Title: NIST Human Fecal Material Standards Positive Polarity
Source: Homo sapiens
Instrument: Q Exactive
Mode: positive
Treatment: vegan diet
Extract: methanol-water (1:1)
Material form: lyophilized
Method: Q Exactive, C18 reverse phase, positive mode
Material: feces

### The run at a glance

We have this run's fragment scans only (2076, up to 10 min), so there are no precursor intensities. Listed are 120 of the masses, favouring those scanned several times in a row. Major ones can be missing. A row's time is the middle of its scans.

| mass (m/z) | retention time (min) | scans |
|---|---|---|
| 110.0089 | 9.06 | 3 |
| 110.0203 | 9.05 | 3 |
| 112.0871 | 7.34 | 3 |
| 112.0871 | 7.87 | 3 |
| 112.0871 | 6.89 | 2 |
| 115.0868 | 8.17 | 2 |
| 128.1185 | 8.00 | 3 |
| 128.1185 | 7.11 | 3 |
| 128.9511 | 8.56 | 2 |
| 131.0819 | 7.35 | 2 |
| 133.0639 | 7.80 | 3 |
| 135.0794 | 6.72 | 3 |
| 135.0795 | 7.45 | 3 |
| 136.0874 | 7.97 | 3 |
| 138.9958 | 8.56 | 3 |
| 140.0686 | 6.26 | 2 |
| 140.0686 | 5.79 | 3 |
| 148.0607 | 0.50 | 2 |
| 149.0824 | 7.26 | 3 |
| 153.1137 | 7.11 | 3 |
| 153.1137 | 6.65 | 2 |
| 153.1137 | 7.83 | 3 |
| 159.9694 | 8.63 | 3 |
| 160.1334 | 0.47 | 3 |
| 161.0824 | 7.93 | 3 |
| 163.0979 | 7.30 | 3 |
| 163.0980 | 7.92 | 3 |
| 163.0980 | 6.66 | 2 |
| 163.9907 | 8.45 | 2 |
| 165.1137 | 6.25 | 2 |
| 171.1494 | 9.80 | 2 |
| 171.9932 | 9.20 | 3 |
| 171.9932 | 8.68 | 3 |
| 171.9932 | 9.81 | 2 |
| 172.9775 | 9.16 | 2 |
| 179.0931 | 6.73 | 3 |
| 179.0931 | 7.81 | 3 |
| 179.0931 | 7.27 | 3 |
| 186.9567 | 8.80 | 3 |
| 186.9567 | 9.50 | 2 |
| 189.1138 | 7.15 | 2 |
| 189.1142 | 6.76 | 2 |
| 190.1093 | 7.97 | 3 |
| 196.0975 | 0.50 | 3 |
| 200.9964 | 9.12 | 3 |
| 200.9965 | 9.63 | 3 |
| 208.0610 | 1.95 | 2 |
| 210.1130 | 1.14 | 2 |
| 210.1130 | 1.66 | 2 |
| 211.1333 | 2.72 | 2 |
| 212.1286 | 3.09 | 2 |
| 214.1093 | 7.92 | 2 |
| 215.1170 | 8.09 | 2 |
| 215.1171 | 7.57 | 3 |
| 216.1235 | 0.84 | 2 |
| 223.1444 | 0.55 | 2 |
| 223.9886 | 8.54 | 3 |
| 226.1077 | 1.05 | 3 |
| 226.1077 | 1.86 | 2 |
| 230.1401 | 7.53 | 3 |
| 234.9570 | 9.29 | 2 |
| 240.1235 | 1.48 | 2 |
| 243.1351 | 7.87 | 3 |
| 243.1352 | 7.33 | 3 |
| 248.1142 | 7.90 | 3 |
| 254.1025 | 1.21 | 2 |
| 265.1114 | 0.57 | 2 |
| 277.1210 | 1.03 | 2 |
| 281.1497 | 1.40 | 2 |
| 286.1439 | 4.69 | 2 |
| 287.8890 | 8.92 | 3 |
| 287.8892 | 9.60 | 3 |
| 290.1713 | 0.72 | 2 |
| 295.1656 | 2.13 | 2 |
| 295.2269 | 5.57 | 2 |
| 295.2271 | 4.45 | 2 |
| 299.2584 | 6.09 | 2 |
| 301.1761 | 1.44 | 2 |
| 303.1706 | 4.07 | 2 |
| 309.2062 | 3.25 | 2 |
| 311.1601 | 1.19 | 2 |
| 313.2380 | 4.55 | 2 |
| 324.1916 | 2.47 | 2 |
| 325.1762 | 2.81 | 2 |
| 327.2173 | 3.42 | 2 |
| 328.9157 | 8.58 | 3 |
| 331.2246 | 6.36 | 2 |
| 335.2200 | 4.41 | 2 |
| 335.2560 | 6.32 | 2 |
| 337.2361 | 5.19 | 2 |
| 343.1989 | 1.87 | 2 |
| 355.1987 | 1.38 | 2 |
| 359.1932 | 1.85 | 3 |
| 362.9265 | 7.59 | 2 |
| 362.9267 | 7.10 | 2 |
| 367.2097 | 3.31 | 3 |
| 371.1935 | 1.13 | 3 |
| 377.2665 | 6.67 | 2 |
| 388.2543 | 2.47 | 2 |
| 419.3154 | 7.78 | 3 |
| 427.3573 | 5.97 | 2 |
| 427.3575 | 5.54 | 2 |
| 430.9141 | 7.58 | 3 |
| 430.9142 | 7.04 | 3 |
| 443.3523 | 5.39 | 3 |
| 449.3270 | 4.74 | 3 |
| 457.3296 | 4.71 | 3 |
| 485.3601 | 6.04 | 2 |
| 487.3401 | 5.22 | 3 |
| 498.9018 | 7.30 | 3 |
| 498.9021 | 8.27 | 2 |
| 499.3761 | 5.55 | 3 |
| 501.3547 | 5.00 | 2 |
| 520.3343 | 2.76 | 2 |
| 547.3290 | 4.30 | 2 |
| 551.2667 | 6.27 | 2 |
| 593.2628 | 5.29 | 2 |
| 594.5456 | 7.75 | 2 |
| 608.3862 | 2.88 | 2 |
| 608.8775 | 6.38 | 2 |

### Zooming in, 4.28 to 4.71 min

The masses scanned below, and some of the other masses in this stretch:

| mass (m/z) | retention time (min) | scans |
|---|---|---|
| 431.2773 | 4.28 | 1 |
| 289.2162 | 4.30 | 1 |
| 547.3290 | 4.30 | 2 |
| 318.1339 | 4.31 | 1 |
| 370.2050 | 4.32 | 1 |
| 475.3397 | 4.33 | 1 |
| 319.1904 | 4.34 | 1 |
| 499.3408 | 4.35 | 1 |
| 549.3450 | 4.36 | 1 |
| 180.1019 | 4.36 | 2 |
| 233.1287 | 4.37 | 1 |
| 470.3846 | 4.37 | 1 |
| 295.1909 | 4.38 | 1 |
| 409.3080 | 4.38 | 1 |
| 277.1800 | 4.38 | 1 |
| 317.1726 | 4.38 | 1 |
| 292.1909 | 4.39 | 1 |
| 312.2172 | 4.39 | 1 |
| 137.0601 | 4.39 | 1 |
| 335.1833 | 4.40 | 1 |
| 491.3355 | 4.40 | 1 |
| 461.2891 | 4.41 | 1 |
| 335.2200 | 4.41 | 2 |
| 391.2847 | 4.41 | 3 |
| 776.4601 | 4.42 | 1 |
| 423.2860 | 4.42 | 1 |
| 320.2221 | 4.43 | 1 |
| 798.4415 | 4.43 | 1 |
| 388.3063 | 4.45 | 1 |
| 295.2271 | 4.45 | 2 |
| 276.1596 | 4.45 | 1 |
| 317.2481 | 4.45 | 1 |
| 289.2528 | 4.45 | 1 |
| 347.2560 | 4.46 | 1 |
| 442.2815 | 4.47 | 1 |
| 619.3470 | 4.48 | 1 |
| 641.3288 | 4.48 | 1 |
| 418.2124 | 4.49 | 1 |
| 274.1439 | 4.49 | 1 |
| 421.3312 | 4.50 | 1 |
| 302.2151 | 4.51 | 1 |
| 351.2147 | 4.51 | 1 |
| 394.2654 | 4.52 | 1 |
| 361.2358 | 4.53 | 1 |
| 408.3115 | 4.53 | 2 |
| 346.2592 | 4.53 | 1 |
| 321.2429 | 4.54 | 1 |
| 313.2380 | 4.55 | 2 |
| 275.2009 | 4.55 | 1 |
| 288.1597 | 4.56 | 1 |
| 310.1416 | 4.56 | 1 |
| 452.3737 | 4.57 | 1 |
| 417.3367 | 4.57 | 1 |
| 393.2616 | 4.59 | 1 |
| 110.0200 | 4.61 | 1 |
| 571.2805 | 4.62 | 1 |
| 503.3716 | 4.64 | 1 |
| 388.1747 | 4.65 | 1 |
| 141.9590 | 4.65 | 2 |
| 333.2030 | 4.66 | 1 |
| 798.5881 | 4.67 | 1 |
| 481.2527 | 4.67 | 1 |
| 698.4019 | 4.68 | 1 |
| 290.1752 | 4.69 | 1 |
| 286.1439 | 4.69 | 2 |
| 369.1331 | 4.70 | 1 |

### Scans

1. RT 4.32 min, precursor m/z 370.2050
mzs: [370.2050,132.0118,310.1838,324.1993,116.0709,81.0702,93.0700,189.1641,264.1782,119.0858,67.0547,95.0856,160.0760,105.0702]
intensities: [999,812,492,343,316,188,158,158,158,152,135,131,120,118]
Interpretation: C19H32NO4S+; most likely C19H31NO4S as [M+H]+. No structure assigned. Likely class: Carboxylic acids and derivatives.
Peak assignments:
- 67.0547 = C5H7+
- 81.0702 = C6H9+
- 93.0700 = C7H9+
- 95.0856 = C7H11+
- 105.0702 = C8H9+
- 116.0709 = C5H10NO2+
- 119.0858 = C9H11+
- 132.0118 = C4H6NO2S+
- 160.0760 = C10H10NO+
- 189.1641 = C14H21+ (C5H11NO4S lost)
- 264.1782 = C16H26NS+ (C3H6O4 lost)
- 310.1838 = C17H28NO2S+ (C2H4O2 lost)
- 324.1993 = C18H30NO2S+ (CH2O2 lost)
- 370.2050 = C19H32NO4S+ (precursor)

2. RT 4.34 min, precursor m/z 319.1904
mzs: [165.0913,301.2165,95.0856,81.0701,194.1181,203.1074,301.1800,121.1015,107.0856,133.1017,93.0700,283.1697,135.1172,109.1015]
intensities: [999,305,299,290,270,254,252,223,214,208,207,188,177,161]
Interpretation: The ion is C19H27O4+.
Peak assignments:
- 81.0701 = C6H9+
- 93.0700 = C7H9+
- 95.0856 = C7H11+
- 107.0856 = C8H11+
- 109.1015 = C8H13+
- 121.1015 = C9H13+ (C10H14O4 lost)
- 133.1017 = C10H13+ (C9H14O4 lost)
- 135.1172 = C10H15+ (C9H12O4 lost)
- 165.0913 = C10H13O2+ (C9H14O2 lost)
- 203.1074 = C13H15O2+ (C6H12O2 lost)
- 283.1697 = C19H23O2+ (2 H2O lost)
- 301.1800 = C19H25O3+ (H2O lost)

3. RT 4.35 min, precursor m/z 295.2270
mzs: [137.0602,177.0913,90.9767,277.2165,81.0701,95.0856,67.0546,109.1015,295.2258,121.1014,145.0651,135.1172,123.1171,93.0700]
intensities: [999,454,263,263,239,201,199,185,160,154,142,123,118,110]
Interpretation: The ion is C18H31O3+.
Peak assignments:
- 67.0546 = C5H7+
- 81.0701 = C6H9+
- 93.0700 = C7H9+
- 95.0856 = C7H11+
- 109.1015 = C8H13+ (C10H18O3 lost)
- 121.1014 = C9H13+ (C9H18O3 lost)
- 123.1171 = C9H15+ (C9H16O3 lost)
- 135.1172 = C10H15+ (C8H16O3 lost)
- 137.0602 = C8H9O2+ (C10H22O lost)
- 145.0651 = C10H9O+
- 277.2165 = C18H29O2+ (H2O lost)
- 295.2258 = C18H31O3+ (precursor)

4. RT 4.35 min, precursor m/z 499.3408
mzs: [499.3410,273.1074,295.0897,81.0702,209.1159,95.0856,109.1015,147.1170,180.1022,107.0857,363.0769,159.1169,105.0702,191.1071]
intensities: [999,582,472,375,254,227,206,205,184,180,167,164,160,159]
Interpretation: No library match. No formula scored well. Low-mass fragments fit 159.1169 C12H15+, 147.1170 C11H15+, 109.1015 C8H13+, 107.0857 C8H11+, 105.0702 C8H9+, 95.0856 C7H11+, 81.0702 C6H9+.

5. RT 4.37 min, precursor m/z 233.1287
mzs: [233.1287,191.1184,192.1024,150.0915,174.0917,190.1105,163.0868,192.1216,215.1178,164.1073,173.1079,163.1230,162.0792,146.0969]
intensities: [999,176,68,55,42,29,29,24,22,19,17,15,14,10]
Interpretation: The ion is C13H17N2O2+.
Peak assignments:
- 146.0969 = C10H12N+ (C3H5NO2 lost)
- 150.0915 = C9H12NO+ (C4H5NO lost)
- 163.0868 = C9H11N2O+ (C4H6O lost)
- 163.1230 = C10H15N2+ (C3H2O2 lost)
- 164.1073 = C10H14NO+ (C3H3NO lost)
- 173.1079 = C11H13N2+ (C2H4O2 lost)
- 174.0917 = C11H12NO+ (C2H5NO lost)
- 190.1105 = C11H14N2O+•
- 191.1184 = C11H15N2O+ (C2H2O lost)
- 192.1024 = C11H14NO2+ (C2H3N lost)
- 215.1178 = C13H15N2O+ (H2O lost)
- 233.1287 = C13H17N2O2+ (precursor)

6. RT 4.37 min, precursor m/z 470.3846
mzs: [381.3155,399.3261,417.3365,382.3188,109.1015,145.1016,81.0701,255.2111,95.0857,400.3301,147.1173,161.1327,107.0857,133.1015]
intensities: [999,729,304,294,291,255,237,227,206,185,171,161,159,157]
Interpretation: C27H52NO5+; most likely C27H48O5 as [M+NH4]+. No structure assigned. Likely class: Steroids and steroid derivatives.
Peak assignments:
- 81.0701 = C6H9+
- 95.0857 = C7H11+
- 107.0857 = C8H11+
- 109.1015 = C8H13+
- 133.1015 = C10H13+
- 145.1016 = C11H13+
- 147.1173 = C11H15+
- 161.1327 = C12H17+
- 255.2111 = C19H27+
- 381.3155 = C27H41O+
- 399.3261 = C27H43O2+
- 417.3365 = C27H45O3+ (2 H2O + NH3 lost)
Chance of each structure for C27H48O5 [M+NH4]+:
- 5beta-Bufol, CC(CCCC(C)(O)CO)C1CCC2C3C(O)CC4CC(O)CCC4(C)C3CC(O)C12C (0.14)
- 5b-Cholestane-3a,7a,12a,24,25-pentol, CC(CCC(O)C(C)(C)O)C1CCC2C3C(O)CC4CC(O)CCC4(C)C3CC(O)C12C (0.08)
- 5b-Cholestane-3a,7a,12a,23R,25-pentol, CC(CC(O)CC(C)(C)O)C1CCC2C3C(O)CC4CC(O)CCC4(C)C3CC(O)C12C (0.05)
- 5beta-cholestane-3alpha,7alpha,12alpha,24,26-pentol, CC(CO)C(O)CCC(C)C1CCC2C3C(O)CC4CC(O)CCC4(C)C3CC(O)C12C (0.04)
- something else (0.69)

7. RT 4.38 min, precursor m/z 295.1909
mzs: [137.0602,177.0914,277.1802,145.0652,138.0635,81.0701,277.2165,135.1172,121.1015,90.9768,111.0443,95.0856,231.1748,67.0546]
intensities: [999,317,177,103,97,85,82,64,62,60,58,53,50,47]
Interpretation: The ion is C17H27O4+.
Peak assignments:
- 67.0546 = C5H7+
- 81.0701 = C6H9+
- 95.0856 = C7H11+
- 111.0443 = C6H7O2+ (C11H20O2 lost)
- 121.1015 = C9H13+ (C8H14O4 lost)
- 135.1172 = C10H15+ (C7H12O4 lost)
- 137.0602 = C8H9O2+ (C9H18O2 lost)
- 145.0652 = C10H9O+
- 177.0914 = C11H13O2+ (C6H14O2 lost)
- 231.1748 = C16H23O+ (CH2O2 + H2O lost)
- 277.1802 = C17H25O3+ (H2O lost)

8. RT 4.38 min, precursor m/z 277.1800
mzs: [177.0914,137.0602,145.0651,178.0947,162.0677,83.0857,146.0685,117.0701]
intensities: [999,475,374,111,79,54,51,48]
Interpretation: The ion is C17H25O3+. Likely class: Phenols.
Peak assignments:
- 83.0857 = C6H11+ (C11H14O3 lost)
- 117.0701 = C9H9+ (C8H16O3 lost)
- 137.0602 = C8H9O2+ (C9H16O lost)
- 145.0651 = C10H9O+ (C7H16O2 lost)
- 177.0914 = C11H13O2+ (C6H12O lost)

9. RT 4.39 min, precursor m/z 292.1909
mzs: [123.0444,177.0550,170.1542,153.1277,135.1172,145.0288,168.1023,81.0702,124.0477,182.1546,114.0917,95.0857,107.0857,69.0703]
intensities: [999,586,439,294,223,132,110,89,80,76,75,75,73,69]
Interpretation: The ion is C17H26NO3+.
Peak assignments:
- 69.0703 = C5H9+
- 81.0702 = C6H9+
- 95.0857 = C7H11+ (C10H15NO3 lost)
- 107.0857 = C8H11+ (C9H15NO3 lost)
- 114.0917 = C6H12NO+ (C11H14O2 lost)
- 123.0444 = C7H7O2+ (C10H19NO lost)
- 135.1172 = C10H15+ (C7H11NO3 lost)
- 145.0288 = C9H5O2+
- 153.1277 = C10H17O+ (C7H9NO2 lost)
- 168.1023 = C9H14NO2+ (C8H12O lost)
- 170.1542 = C10H20NO+ (C7H6O2 lost)
- 177.0550 = C10H9O3+ (C7H17N lost)
- 182.1546 = C11H20NO+ (C6H6O2 lost)

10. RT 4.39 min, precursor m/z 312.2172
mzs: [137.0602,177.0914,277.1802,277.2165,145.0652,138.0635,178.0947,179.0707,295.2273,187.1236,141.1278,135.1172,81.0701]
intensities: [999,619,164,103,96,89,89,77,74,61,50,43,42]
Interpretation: [M+NH4]+ of C17H26O4; best candidate, uncertain: 6-Gingerol, CCCCCC(O)CC(=O)CCc1ccc(O)c(OC)c1. Likely class: Phenols.
Peak assignments:
- 81.0701 = C6H9+
- 135.1172 = C10H15+ (C7H15NO4 lost)
- 137.0602 = C8H9O2+ (C9H21NO2 lost)
- 141.1278 = C9H17O+ (C8H13NO3 lost)
- 145.0652 = C10H9O+
- 277.1802 = C17H25O3+ (H2O + NH3 lost)
Chance of each structure for C17H26O4 [M+NH4]+:
- 6-Gingerol, CCCCCC(O)CC(=O)CCc1ccc(O)c(OC)c1 (0.65)
- 4-hydroxy-3-[(4-hydroxy-3-methoxyphenyl)methyl]nonan-2-one, CCCCCC(O)C(Cc1ccc(O)c(OC)c1)C(C)=O (0.05)
- something else (0.30)

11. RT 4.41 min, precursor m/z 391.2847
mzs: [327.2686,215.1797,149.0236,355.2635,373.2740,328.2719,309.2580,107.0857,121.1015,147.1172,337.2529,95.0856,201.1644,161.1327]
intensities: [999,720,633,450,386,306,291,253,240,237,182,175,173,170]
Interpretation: Formula C24H38O4, ion [M+H]+. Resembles 12-Ketolithocholic acid (CC(CCC(=O)O)C1CCC2C3CCC4CC(O)CCC4(C)C3CC(=O)C12C) but not peak for peak; possibly an isomer. Class: Steroids and steroid derivatives.
Peak assignments:
- 95.0856 = C7H11+
- 107.0857 = C8H11+
- 121.1015 = C9H13+
- 147.1172 = C11H15+
- 161.1327 = C12H17+
- 201.1644 = C15H21+ (C9H18O4 lost)
- 215.1797 = C16H23+ (C8H16O4 lost)
- 309.2580 = C23H33+
- 327.2686 = C23H35O+ (CH2O2 + H2O lost)
- 337.2529 = C24H33O+ (3 H2O lost)
- 355.2635 = C24H35O2+ (2 H2O lost)
- 373.2740 = C24H37O3+ (H2O lost)

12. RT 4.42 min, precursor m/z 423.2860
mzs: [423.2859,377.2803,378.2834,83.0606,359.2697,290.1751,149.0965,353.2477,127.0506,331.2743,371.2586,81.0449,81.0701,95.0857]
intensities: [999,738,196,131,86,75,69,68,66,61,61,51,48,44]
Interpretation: C23H39N2O5+; most likely C23H38N2O5 as [M+H]+. No structure assigned.
Peak assignments:
- 81.0449 = C4H5N2+
- 81.0701 = C6H9+
- 83.0606 = C4H7N2+
- 95.0857 = C7H11+
- 127.0506 = C5H7N2O2+
- 149.0965 = C10H13O+
- 290.1751 = C17H24NO3+ (C6H15NO2 lost)
- 331.2743 = C21H35N2O+ (C2H4O4 lost)
- 359.2697 = C22H35N2O2+ (CH2O2 + H2O lost)
- 377.2803 = C22H37N2O3+ (CH2O2 lost)
- 423.2859 = C23H39N2O5+ (precursor)

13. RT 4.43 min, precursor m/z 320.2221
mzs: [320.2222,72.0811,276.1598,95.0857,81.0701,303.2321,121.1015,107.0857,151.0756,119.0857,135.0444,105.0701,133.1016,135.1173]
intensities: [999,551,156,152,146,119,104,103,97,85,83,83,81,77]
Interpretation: The ion is C19H30NO3+.
Peak assignments:
- 72.0811 = C4H10N+
- 81.0701 = C6H9+
- 95.0857 = C7H11+
- 105.0701 = C8H9+
- 107.0857 = C8H11+
- 119.0857 = C9H11+
- 121.1015 = C9H13+ (C10H17NO3 lost)
- 133.1016 = C10H13+ (C9H17NO3 lost)
- 135.0444 = C8H7O2+ (C11H23NO lost)
- 135.1173 = C10H15+ (C9H15NO3 lost)
- 151.0756 = C9H11O2+ (C10H19NO lost)
- 276.1598 = C16H22NO3+ (C3H8 lost)
- 320.2222 = C19H30NO3+ (precursor)

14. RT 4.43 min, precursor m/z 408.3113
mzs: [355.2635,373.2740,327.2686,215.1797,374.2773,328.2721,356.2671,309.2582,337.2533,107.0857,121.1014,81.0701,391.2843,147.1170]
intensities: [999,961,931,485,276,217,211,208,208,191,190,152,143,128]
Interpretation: The ion is C24H42NO4+. Likely class: Steroids and steroid derivatives.
Peak assignments:
- 81.0701 = C6H9+
- 107.0857 = C8H11+
- 121.1014 = C9H13+
- 147.1170 = C11H15+
- 215.1797 = C16H23+ (C8H19NO4 lost)
- 309.2582 = C23H33+
- 327.2686 = C23H35O+
- 337.2533 = C24H33O+
- 355.2635 = C24H35O2+ (2 H2O + NH3 lost)
- 373.2740 = C24H37O3+ (H2O + NH3 lost)
- 391.2843 = C24H39O4+ (NH3 lost)

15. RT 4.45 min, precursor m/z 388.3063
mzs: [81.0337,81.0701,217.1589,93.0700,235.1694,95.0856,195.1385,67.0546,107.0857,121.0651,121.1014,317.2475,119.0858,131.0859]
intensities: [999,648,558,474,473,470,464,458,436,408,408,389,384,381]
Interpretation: C21H42NO5+; most likely C21H38O5 as [M+NH4]+. No structure assigned. Likely class: Fatty Acyls.
Peak assignments:
- 67.0546 = C5H7+
- 81.0337 = C5H5O+
- 81.0701 = C6H9+
- 93.0700 = C7H9+
- 95.0856 = C7H11+
- 107.0857 = C8H11+
- 119.0858 = C9H11+
- 121.0651 = C8H9O+
- 121.1014 = C9H13+
- 131.0859 = C10H11+
- 195.1385 = C12H19O2+
- 317.2475 = C21H33O2+

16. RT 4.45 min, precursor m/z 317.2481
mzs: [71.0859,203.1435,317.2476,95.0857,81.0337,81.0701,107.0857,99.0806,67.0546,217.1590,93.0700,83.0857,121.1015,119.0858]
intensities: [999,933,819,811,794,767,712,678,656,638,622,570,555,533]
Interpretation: The ion is C21H33O2+.
Peak assignments:
- 67.0546 = C5H7+
- 71.0859 = C5H11+
- 81.0337 = C5H5O+
- 81.0701 = C6H9+
- 83.0857 = C6H11+
- 93.0700 = C7H9+
- 95.0857 = C7H11+
- 99.0806 = C6H11O+
- 107.0857 = C8H11+
- 119.0858 = C9H11+ (C12H22O2 lost)
- 121.1015 = C9H13+ (C12H20O2 lost)
- 203.1435 = C14H19O+ (C7H14O lost)
- 217.1590 = C15H21O+ (C6H12O lost)
- 317.2476 = C21H33O2+ (precursor)

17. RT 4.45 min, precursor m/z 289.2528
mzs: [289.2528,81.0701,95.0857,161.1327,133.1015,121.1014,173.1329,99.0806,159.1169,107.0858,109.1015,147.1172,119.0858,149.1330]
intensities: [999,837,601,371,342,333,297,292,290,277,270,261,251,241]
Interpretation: The ion is C20H33O+.
Peak assignments:
- 81.0701 = C6H9+
- 95.0857 = C7H11+ (C13H22O lost)
- 99.0806 = C6H11O+ (C14H22 lost)
- 107.0858 = C8H11+ (C12H22O lost)
- 109.1015 = C8H13+ (C12H20O lost)
- 119.0858 = C9H11+ (C11H22O lost)
- 121.1014 = C9H13+ (C11H20O lost)
- 133.1015 = C10H13+ (C10H20O lost)
- 147.1172 = C11H15+ (C9H18O lost)
- 149.1330 = C11H17+ (C9H16O lost)
- 159.1169 = C12H15+ (C8H18O lost)
- 161.1327 = C12H17+ (C8H16O lost)
- 173.1329 = C13H17+ (C7H16O lost)
- 289.2528 = C20H33O+ (precursor)

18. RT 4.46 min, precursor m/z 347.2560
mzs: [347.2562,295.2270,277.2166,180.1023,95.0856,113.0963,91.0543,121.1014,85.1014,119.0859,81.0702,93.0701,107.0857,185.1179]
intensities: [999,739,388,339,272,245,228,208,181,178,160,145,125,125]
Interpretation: Tentative composition C20H36NaO3+.
Peak assignments:
- 81.0702 = C6H9+
- 85.1014 = C6H13+
- 91.0543 = C7H7+
- 93.0701 = C7H9+
- 95.0856 = C7H11+
- 107.0857 = C8H11+
- 113.0963 = C7H13O+
- 119.0859 = C9H11+
- 121.1014 = C9H13+
- 185.1179 = C10H17O3+ (C10H19Na lost)
- 277.2166 = C18H29O2+
- 295.2270 = C18H31O3+ (C2H5Na lost)
- 347.2562 = C20H36NaO3+ (precursor)

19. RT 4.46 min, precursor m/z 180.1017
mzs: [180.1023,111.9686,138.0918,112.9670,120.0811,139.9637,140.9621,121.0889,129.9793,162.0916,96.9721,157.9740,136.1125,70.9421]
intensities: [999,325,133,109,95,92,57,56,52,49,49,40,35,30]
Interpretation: Tentative composition C10H14NO2+.

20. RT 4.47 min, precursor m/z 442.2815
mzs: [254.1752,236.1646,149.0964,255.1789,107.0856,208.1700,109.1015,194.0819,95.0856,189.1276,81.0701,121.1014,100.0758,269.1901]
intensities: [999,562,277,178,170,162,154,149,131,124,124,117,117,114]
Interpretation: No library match. Formula candidates: C23H40NO7+, score 0.12. Low-mass fragments fit 149.0964 C10H13O+, 121.1014 C9H13+, 109.1015 C8H13+, 107.0856 C8H11+, 100.0758 C5H10NO+, 95.0856 C7H11+, 81.0701 C6H9+.

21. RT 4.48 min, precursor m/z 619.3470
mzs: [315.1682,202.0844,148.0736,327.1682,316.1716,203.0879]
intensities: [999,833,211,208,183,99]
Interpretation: [M+Na]+ of C33H48N4O6, probably Stercobilinogen, CCC1C(=O)NC(Cc2[nH]c(Cc3[nH]c(CC4NC(=O)C(C)C4CC)c(C)c3CCC(=O)O)c(CCC(=O)O)c2C)C1C.
Peak assignments:
- 148.0736 = C7H11NNaO+
- 202.0844 = C10H13NNaO2+
- 315.1682 = C16H24N2NaO3+
- 327.1682 = C17H24N2NaO3+
Chance of each structure for C33H48N4O6 [M+Na]+:
- Stercobilinogen, CCC1C(=O)NC(Cc2[nH]c(Cc3[nH]c(CC4NC(=O)C(C)C4CC)c(C)c3CCC(=O)O)c(CCC(=O)O)c2C)C1C (0.77)
- something else (0.23)

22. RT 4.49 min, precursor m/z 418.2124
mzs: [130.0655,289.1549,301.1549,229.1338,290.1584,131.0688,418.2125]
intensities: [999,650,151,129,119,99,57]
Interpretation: C25H28N3O3+; most likely C25H27N3O3 as [M+H]+. No structure assigned.
Peak assignments:
- 130.0655 = C9H8N+
- 229.1338 = C14H17N2O+ (C11H11NO2 lost)
- 289.1549 = C16H21N2O3+ (C9H7N lost)
- 301.1549 = C17H21N2O3+ (C8H7N lost)
- 418.2125 = C25H28N3O3+ (precursor)

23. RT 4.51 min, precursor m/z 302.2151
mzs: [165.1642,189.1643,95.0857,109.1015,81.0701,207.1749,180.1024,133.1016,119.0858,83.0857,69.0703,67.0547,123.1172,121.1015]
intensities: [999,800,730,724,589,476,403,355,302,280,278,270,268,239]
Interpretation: The ion is C16H32NO2S+. A better scan would help confirm this.
Peak assignments:
- 67.0547 = C5H7+
- 69.0703 = C5H9+
- 81.0701 = C6H9+
- 83.0857 = C6H11+
- 95.0857 = C7H11+
- 109.1015 = C8H13+ (C8H19NO2S lost)
- 119.0858 = C9H11+
- 121.1015 = C9H13+
- 123.1172 = C9H15+ (C7H17NO2S lost)
- 133.1016 = C10H13+
- 165.1642 = C12H21+ (C4H11NO2S lost)
- 189.1643 = C14H21+
- 207.1749 = C14H23O+

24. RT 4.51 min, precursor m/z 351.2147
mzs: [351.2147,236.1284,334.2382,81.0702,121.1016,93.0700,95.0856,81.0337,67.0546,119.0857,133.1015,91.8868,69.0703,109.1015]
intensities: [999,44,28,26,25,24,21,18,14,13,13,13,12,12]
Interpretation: C18H32NaO5+; most likely C18H32O5 as [M+Na]+. No structure assigned.
Peak assignments:
- 67.0546 = C5H7+
- 69.0703 = C5H9+
- 81.0337 = C5H5O+
- 81.0702 = C6H9+
- 93.0700 = C7H9+
- 95.0856 = C7H11+
- 109.1015 = C8H13+
- 119.0857 = C9H11+
- 121.1016 = C9H13+
- 133.1015 = C10H13+
- 351.2147 = C18H32NaO5+ (precursor)

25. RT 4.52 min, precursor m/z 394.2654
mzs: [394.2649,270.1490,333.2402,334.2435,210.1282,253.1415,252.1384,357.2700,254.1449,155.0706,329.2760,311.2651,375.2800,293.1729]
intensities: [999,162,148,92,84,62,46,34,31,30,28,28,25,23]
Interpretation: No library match. No formula scored well. Precursor loses C2H4O2 to 334.2435. Low-mass fragments fit 155.0706 C8H11O3+.

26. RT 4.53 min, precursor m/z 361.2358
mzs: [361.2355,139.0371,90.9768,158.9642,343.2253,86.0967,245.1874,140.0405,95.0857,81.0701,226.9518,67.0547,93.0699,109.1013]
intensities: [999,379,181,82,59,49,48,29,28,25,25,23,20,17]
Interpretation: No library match. No formula scored well. Precursor loses H2O to 343.2253. Low-mass fragments fit 95.0857 C7H11+, 93.0699 C7H9+, 86.0967 C5H12N+, 81.0701 C6H9+, 67.0547 C5H7+.

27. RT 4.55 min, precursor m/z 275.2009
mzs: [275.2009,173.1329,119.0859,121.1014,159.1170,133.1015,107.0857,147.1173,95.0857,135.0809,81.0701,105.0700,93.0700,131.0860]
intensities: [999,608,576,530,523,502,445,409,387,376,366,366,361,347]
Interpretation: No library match. No formula scored well. Low-mass fragments fit 173.1329 C13H17+, 159.1170 C12H15+, 147.1173 C11H15+, 135.0809 C9H11O+, 133.1015 C10H13+, 131.0860 C10H11+, 121.1014 C9H13+, 119.0859 C9H11+, 107.0857 C8H11+, 105.0700 C8H9+, 95.0857 C7H11+, 93.0700 C7H9+, 81.0701 C6H9+.

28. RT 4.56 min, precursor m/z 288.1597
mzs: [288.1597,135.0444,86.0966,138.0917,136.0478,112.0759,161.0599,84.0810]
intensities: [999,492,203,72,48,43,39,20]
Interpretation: [M+H]+, C17H21NO3, O=C(C=CCCc1ccc2c(c1)OCO2)N1CCCCC1, Piperanine [level 2]. Class: Organoheterocyclic compounds > Benzodioxoles.
Peak assignments:
- 84.0810 = C5H10N+ tetrahydropyridinium (piperidine type)
- 86.0966 = C5H12N+
- 112.0759 = C6H10NO+ (C11H12O2 lost)
- 135.0444 = C8H7O2+ methylenedioxybenzyl or methoxybenzoyl
- 138.0917 = C8H12NO+ (C9H10O2 lost)
- 161.0599 = C10H9O2+ (C7H13NO lost)
- 288.1597 = C17H22NO3+ (precursor)

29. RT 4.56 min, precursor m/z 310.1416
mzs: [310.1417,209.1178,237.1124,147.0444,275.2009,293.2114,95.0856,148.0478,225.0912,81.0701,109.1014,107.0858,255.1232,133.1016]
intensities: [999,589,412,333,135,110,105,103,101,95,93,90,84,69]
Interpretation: Comes out with scan 28, and together they fit one molecule, C17H21NO3, as [M+H]+ there and [M+Na]+ here. [M+Na]+ of C17H21NO3, probably Piperanine, O=C(C=CCCc1ccc2c(c1)OCO2)N1CCCCC1. Likely class: Benzodioxoles. This ion alone may not settle the call.
Peak assignments:
- 81.0701 = C6H9+
- 95.0856 = C7H11+
- 107.0858 = C8H11+
- 109.1014 = C8H13+
- 133.1016 = C10H13+ (C7H8NNaO3 lost)
- 147.0444 = C9H7O2+ (C8H14NNaO lost)
- 209.1178 = C12H17O3+ (C5H4NNa lost)
- 225.0912 = C15H13O2+
- 237.1124 = C14H16NNaO+•
- 255.1232 = C14H18NNaO2+•
- 310.1417 = C17H21NNaO3+ (precursor)

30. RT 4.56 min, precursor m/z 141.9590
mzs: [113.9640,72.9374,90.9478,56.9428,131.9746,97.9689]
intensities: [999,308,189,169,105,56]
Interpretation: Likely inorganic or metal-containing ion.

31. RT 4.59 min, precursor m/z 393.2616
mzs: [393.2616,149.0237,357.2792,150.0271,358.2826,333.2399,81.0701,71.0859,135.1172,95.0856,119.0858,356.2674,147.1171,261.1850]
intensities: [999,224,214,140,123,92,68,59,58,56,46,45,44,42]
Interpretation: The ion is C21H38NaO5+. A better scan would help confirm this.

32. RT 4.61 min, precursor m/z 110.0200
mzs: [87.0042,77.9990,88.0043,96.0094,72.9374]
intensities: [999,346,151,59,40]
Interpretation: Likely inorganic or metal-containing ion. A better scan would help confirm this.

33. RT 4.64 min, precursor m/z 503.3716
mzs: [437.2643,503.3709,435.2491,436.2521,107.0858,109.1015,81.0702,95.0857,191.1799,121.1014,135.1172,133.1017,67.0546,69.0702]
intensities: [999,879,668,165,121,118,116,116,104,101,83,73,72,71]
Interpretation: Tentative composition C29H52NaO5+. This spectrum alone may not be enough to confirm it. Some main peaks are unassigned, so the spectrum may be mixed.

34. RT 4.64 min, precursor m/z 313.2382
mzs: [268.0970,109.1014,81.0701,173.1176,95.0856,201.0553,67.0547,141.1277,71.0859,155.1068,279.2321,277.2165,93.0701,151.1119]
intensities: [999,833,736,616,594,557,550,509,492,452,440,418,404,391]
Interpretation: C18H33O4+; most likely C18H32O4 as [M+H]+. No structure assigned.
Peak assignments:
- 67.0547 = C5H7+
- 71.0859 = C5H11+
- 81.0701 = C6H9+
- 93.0701 = C7H9+
- 95.0856 = C7H11+
- 109.1014 = C8H13+
- 141.1277 = C9H17O+ (C9H16O3 lost)
- 151.1119 = C10H15O+ (C8H18O3 lost)
- 155.1068 = C9H15O2+ (C9H18O2 lost)
- 173.1176 = C9H17O3+ (C9H16O lost)
- 277.2165 = C18H29O2+ (2 H2O lost)

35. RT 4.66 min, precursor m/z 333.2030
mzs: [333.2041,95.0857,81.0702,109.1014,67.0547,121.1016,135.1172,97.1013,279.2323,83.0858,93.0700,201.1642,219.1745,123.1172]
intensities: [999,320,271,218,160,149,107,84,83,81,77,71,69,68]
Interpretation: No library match. No formula scored well. Low-mass fragments fit 135.1172 C10H15+, 123.1172 C9H15+, 121.1016 C9H13+, 109.1014 C8H13+, 97.1013 C7H13+, 95.0857 C7H11+, 93.0700 C7H9+, 83.0858 C6H11+, 81.0702 C6H9+, 67.0547 C5H7+.

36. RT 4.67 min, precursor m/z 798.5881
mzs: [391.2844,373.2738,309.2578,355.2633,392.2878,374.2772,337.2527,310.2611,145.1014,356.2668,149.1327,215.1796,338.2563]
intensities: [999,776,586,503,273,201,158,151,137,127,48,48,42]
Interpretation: [2M+NH4]+ of C24H38O4; a weak lead is 12-Ketolithocholic acid, CC(CCC(=O)O)C1CCC2C3CCC4CC(O)CCC4(C)C3CC(=O)C12C or something close to it. This ion alone may not settle the call.
Peak assignments:
- 145.1014 = C11H13+
- 149.1327 = C11H17+
- 215.1796 = C16H23+
- 309.2578 = C23H33+
- 337.2527 = C24H33O+
- 355.2633 = C24H35O2+
- 373.2738 = C24H37O3+
- 391.2844 = C24H39O4+

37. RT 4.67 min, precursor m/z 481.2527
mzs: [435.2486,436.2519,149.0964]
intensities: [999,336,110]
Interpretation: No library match. No formula scored well. Precursor loses CH2O2 to 435.2486. Low-mass fragments fit 149.0964 C10H13O+.

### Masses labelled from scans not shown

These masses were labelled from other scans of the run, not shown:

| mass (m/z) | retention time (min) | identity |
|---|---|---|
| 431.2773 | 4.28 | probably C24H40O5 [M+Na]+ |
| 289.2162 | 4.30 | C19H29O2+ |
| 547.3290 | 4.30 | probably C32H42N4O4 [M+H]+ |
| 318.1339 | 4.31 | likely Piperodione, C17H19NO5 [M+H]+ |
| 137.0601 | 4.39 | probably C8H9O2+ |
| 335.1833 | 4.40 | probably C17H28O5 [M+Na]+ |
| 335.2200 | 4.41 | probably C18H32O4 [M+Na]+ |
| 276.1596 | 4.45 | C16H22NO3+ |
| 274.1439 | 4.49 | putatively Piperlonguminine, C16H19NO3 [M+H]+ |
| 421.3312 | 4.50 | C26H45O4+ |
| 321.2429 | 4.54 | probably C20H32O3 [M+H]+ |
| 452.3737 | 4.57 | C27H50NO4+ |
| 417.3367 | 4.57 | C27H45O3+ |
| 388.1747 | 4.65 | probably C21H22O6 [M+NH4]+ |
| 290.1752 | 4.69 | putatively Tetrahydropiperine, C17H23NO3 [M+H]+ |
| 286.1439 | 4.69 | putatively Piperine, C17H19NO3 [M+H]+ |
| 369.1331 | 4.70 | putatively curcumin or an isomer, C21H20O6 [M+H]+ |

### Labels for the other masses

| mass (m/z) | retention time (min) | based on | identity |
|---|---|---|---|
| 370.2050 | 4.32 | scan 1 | probably C19H31NO4S [M+H]+ |
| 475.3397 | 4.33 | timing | probably [M+Na]+ of the molecule that gives 470.3846 (C27H48O5) |
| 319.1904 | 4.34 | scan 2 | C19H27O4+ |
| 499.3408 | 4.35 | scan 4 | no label |
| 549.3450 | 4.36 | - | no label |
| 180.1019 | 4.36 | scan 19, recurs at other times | tentatively C10H14NO2+ (perhaps background, or a peak's tail) |
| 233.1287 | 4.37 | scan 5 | C13H17N2O2+ |
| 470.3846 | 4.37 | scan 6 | probably C27H48O5 [M+NH4]+ |
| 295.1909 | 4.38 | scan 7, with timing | probably [M+H]+ of the molecule that gives 312.2172 (tentatively 6-Gingerol) |
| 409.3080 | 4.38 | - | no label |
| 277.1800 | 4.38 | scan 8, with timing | probably [M+H-H2O]+ of the molecule that gives 312.2172 (tentatively 6-Gingerol) |
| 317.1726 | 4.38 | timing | probably [M+Na]+ of the molecule that gives 312.2172 (tentatively 6-Gingerol) |
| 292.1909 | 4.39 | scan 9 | C17H26NO3+ |
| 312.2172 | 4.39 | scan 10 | tentatively 6-Gingerol, C17H26O4 [M+NH4]+ |
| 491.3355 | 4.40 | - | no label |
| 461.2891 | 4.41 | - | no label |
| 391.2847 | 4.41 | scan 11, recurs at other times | tentatively 12-Ketolithocholic acid or an isomer, C24H38O4 [M+H]+ (perhaps background, or a peak's tail) |
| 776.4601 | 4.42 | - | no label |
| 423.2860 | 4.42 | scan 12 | probably C23H38N2O5 [M+H]+ |
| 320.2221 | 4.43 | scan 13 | C19H30NO3+ |
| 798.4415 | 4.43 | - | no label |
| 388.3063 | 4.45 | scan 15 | probably C21H38O5 [M+NH4]+ |
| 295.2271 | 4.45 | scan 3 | C18H31O3+ |
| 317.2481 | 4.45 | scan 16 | C21H33O2+ |
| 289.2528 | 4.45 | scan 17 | C20H33O+ |
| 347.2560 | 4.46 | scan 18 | tentatively C20H36NaO3+ |
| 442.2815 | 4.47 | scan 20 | no label |
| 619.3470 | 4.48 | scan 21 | likely Stercobilinogen, C33H48N4O6 [M+Na]+ |
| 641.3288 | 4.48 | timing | probably [M+2Na-H]+ of the molecule that gives 619.3470 (likely Stercobilinogen) |
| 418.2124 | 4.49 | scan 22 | probably C25H27N3O3 [M+H]+ |
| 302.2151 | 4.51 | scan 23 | probably C16H32NO2S+ |
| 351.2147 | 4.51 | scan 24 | probably C18H32O5 [M+Na]+ |
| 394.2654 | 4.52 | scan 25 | no label |
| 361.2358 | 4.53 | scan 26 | no label |
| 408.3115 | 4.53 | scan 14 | C24H42NO4+ |
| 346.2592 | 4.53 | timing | probably [M+NH4]+ of the molecule that gives 351.2147 (C18H32O5) |
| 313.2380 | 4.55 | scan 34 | probably C18H32O4 [M+H]+ |
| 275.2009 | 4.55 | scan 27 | no label |
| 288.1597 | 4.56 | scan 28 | putatively Piperanine, C17H21NO3 [M+H]+ |
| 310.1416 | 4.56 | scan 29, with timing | probably [M+Na]+ of the molecule that gives 288.1597 (putatively Piperanine) |
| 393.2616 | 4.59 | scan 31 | probably C21H38NaO5+ |
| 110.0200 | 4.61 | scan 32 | probably an inorganic or metal-containing ion |
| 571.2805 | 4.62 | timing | probably [2M+H]+ of the molecule that gives 286.1439 (putatively Piperine) |
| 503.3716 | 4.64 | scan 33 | tentatively C29H52NaO5+ (the spectrum may be mixed) |
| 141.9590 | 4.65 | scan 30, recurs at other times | probably an inorganic or metal-containing ion (perhaps background, or a peak's tail) |
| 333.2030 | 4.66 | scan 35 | no label |
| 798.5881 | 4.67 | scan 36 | tentatively 12-Ketolithocholic acid or an isomer, C24H38O4 [2M+NH4]+ |
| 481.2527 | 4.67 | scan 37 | no label |
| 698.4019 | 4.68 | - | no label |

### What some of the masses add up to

- At 4.37 min, 2 masses probably come from one molecule, C27H48O5: 470.3846 [M+NH4]+ and 475.3397 [M+Na]+.
- At 4.39 min, 4 masses probably come from one molecule, tentatively 6-Gingerol (C17H26O4): 312.2172 [M+NH4]+, 295.1909 [M+H]+, 317.1726 [M+Na]+ and 277.1800 [M+H-H2O]+.
- At 4.48 min, 2 masses probably come from one molecule, likely Stercobilinogen (C33H48N4O6): 619.3470 [M+Na]+ and 641.3288 [M+2Na-H]+.
- At 4.51 min, 2 masses probably come from one molecule, C18H32O5: 351.2147 [M+Na]+ and 346.2592 [M+NH4]+.
- At 4.56 min, 2 masses probably come from one molecule, putatively Piperanine (C17H21NO3): 288.1597 [M+H]+ and 310.1416 [M+Na]+.
- At 4.69 min, 2 masses probably come from one molecule, putatively Piperine (C17H19NO3): 286.1439 [M+H]+ and 571.2805 [2M+H]+.